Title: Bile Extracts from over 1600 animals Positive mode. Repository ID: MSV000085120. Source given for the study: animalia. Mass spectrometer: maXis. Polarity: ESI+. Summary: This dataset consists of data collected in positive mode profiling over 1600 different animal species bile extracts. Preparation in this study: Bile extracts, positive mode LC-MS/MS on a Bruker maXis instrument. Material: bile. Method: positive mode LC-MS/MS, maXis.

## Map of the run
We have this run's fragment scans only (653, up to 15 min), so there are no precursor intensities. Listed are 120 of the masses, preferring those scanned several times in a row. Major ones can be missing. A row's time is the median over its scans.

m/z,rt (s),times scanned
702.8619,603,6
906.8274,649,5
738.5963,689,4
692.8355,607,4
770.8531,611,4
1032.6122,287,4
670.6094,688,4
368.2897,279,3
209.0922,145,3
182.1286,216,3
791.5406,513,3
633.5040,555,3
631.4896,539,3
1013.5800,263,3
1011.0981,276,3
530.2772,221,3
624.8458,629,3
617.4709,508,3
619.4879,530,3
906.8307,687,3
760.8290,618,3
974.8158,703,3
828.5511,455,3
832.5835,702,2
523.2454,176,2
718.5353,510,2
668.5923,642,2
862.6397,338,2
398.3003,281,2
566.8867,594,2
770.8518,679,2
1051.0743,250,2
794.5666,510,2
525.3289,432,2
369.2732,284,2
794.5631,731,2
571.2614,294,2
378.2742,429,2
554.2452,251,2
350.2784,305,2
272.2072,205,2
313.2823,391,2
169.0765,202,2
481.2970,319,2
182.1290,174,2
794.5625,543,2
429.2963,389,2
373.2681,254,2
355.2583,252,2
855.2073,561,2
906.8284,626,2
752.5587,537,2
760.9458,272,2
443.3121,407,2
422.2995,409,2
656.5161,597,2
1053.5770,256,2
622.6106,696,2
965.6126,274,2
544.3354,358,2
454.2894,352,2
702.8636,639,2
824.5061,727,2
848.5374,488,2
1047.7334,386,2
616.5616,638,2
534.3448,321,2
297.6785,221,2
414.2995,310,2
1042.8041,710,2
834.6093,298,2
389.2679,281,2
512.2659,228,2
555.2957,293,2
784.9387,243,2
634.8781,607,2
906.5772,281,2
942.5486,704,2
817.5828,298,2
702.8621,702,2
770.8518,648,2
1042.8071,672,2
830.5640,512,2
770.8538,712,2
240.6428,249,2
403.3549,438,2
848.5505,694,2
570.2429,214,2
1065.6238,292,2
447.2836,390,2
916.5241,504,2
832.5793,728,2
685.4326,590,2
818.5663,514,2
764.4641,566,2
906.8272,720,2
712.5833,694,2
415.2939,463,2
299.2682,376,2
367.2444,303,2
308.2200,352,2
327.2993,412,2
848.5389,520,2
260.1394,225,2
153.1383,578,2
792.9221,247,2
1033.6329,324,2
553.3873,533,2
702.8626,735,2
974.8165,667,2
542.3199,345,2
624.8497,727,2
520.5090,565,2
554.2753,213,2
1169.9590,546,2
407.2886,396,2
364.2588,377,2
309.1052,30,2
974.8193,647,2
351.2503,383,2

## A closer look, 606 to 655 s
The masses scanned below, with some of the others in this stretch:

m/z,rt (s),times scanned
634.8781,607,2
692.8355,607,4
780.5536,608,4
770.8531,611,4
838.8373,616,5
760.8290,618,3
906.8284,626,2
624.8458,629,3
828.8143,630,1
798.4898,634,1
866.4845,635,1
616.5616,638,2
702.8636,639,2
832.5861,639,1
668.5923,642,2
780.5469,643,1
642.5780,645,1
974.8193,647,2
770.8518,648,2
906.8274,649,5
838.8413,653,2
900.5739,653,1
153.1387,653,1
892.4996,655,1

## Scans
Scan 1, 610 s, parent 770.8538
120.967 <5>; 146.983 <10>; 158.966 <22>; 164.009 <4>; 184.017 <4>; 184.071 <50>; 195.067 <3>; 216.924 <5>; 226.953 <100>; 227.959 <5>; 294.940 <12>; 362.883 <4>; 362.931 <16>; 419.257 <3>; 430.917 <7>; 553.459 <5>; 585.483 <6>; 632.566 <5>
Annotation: Likely salt cluster ion. This scan alone may not settle the call. Estimated probability 0.88.

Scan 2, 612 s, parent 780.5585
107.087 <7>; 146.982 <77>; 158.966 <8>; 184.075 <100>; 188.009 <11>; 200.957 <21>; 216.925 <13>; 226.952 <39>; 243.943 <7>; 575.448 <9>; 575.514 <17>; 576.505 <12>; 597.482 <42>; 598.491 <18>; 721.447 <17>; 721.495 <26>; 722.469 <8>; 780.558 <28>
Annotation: Ion C44H79NO8P+, likely [M+H]+ of C44H78NO8P; structure open. Estimated probability 0.76. Class: Glycerophospholipids.
Peak assignments:
  780.558 C44H79NO8P+ (precursor)
  722.469 C40H69NO8P+ loss of C4H10
  576.505 C33H71NO4P+
  188.009 C6H7NO4P+
  107.087 C8H11+

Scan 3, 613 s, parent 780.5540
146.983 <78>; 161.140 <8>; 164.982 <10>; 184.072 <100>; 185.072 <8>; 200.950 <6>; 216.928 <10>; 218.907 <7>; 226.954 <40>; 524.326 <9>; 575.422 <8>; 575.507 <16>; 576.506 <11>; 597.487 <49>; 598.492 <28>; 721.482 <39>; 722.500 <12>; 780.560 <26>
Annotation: Tentative composition C42H80NNaO8P+. Estimated probability 0.71. Class: Glycerophospholipids.
Peak assignments:
  780.560 C42H80NNaO8P+ (precursor)
  721.482 C39H71NaO8P+ loss of C3H9N

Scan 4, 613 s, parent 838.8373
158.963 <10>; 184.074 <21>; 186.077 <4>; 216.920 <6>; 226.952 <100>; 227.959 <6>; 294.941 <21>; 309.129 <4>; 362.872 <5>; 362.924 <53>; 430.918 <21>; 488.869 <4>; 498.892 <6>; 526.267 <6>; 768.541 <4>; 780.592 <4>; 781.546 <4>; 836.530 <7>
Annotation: Likely salt cluster ion. Estimated probability 0.89.

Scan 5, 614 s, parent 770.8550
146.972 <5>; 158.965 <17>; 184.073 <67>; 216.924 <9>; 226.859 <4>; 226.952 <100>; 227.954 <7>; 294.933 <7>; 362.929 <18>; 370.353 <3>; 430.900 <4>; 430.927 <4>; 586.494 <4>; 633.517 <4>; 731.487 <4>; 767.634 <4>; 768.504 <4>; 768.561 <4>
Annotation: Likely salt cluster ion. Estimated probability 0.90.

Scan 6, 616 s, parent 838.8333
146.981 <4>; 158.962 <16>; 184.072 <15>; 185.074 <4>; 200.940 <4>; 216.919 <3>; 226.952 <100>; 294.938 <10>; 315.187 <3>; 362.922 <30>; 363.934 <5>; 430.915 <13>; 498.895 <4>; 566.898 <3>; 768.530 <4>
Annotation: Likely salt cluster ion. Estimated probability 0.76.

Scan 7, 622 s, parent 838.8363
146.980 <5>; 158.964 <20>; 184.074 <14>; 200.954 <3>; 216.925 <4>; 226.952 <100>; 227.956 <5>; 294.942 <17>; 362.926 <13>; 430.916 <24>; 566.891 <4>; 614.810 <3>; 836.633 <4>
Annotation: Likely salt cluster ion. Estimated probability 0.89.

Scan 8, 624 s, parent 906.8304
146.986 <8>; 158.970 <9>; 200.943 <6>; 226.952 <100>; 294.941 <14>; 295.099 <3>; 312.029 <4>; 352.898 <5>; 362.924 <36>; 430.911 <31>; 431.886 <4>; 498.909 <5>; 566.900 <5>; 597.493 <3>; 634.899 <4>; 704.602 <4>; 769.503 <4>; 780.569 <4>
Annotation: Likely salt cluster ion. Estimated probability 0.90.

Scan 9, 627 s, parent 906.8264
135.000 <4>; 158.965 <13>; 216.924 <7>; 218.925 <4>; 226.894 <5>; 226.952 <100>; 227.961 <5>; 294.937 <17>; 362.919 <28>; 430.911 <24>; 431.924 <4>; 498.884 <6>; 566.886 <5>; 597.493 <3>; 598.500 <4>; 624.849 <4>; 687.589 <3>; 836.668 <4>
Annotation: Likely salt cluster ion. This scan alone may not settle the call. Estimated probability 0.88.

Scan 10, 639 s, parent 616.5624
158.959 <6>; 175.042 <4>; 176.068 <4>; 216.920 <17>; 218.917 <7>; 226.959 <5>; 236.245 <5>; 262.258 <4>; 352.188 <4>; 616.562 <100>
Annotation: Tentative composition C40H74NO3+. This scan alone may not settle the call.

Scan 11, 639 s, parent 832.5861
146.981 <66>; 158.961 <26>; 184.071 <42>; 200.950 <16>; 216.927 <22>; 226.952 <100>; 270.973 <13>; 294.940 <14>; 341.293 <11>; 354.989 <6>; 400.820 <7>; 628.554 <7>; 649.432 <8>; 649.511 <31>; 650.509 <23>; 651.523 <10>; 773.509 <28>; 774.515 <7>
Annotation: Tentative composition C46H84NNaO8P+. Estimated probability 0.72. Class: Glycerophospholipids. This scan alone may not settle the call.
Peak assignments:
  773.509 C43H75NaO8P+ loss of C3H9N
  146.981 C2H5NaO4P+

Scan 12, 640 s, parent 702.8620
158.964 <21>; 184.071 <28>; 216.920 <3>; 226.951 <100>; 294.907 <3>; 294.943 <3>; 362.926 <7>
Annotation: Likely salt cluster ion. This scan alone may not settle the call. Estimated probability 0.70.

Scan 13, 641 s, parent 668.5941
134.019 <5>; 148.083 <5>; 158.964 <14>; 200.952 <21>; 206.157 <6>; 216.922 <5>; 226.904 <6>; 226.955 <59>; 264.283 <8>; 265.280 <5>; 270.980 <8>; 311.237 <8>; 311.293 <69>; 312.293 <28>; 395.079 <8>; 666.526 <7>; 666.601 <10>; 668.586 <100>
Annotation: Likely inorganic or metal-containing ion. Estimated probability 0.80.

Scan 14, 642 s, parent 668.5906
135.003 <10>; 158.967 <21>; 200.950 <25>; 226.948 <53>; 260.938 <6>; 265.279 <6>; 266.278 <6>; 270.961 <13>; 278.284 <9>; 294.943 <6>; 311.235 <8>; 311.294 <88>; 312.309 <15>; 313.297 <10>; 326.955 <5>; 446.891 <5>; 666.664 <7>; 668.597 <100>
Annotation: Tentative composition C42H79NNaO3+. Another ion of the same compound would help confirm this.

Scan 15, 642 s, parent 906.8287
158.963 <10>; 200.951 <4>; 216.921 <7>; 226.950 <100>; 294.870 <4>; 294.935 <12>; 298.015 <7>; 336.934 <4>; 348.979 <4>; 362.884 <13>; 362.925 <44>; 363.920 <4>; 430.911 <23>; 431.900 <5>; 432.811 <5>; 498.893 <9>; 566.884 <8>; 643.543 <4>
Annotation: Likely salt cluster ion. Estimated probability 0.90.

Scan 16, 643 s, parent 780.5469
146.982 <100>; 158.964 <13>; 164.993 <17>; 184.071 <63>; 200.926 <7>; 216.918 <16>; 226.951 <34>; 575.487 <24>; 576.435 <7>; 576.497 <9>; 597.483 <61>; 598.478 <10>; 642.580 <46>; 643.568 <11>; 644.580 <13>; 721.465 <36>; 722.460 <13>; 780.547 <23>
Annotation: Tentative composition C44H79NO8P+.

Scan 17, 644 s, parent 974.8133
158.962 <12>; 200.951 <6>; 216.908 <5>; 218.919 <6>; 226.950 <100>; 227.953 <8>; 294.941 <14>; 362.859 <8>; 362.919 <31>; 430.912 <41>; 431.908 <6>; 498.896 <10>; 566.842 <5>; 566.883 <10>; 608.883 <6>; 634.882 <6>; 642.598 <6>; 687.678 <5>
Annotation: Tentative composition C63H108NO6+. This scan alone may not settle the call. Much of the strong signal is not assigned to this ion.

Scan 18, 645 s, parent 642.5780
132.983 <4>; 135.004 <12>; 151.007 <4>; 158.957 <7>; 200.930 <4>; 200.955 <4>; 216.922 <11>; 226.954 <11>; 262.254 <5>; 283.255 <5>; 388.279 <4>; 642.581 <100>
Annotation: Tentative composition C42H76NO3+. This scan alone may not settle the call.

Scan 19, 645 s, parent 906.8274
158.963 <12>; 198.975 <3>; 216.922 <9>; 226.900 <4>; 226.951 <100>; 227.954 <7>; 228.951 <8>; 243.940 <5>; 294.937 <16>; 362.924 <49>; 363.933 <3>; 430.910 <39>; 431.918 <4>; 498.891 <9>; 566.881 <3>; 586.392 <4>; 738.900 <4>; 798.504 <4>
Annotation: Likely salt cluster ion. Estimated probability 0.90.

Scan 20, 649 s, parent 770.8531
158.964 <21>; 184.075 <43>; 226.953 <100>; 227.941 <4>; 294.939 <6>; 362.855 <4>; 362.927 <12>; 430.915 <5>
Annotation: Likely salt cluster ion. Estimated probability 0.90.

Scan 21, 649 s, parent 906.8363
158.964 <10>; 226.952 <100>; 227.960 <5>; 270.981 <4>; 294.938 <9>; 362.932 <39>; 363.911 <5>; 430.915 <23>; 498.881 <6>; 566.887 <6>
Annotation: Likely salt cluster ion: C13H9O22F6Na12+. This scan alone may not settle the call. Estimated probability 0.66.

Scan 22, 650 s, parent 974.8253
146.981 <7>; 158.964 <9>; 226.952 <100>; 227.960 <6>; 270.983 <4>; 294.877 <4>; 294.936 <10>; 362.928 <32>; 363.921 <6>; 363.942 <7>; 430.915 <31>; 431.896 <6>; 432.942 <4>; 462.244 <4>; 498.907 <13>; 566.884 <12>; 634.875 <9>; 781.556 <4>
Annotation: Likely salt cluster ion: C14H14O28Na15+. Estimated probability 0.65.

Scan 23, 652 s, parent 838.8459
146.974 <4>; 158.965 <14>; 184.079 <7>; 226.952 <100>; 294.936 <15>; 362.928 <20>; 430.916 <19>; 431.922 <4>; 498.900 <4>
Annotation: Likely salt cluster ion: C12H8O20F6Na11+. Estimated probability 0.89.

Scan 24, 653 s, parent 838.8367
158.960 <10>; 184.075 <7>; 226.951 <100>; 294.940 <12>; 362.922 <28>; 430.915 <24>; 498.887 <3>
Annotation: Likely salt cluster ion. Estimated probability 0.89.

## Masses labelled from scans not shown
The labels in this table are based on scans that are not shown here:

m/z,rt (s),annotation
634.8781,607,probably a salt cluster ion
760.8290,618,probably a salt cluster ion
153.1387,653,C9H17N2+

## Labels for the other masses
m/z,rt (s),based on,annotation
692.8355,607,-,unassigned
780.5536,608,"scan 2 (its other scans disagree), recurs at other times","probably C44H78NO8P [M+H]+ (perhaps background, or a peak's tail)"
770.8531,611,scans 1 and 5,probably a salt cluster ion
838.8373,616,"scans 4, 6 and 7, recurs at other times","probably a salt cluster ion (perhaps background, or a peak's tail)"
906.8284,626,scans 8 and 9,probably a salt cluster ion
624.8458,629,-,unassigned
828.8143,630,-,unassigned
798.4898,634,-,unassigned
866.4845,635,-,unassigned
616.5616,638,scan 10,tentatively C40H74NO3+
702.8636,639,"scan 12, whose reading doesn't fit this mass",unassigned
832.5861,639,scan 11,tentatively C46H84NNaO8P+
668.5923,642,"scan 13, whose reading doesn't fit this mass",unassigned
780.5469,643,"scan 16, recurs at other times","tentatively C44H79NO8P+ (perhaps background, or a peak's tail)"
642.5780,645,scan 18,tentatively C42H76NO3+
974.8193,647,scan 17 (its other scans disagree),tentatively C63H108NO6+ (the spectrum may be mixed)
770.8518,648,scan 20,probably a salt cluster ion
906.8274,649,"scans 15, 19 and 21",probably a salt cluster ion
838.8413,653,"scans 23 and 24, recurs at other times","probably a salt cluster ion (perhaps background, or a peak's tail)"
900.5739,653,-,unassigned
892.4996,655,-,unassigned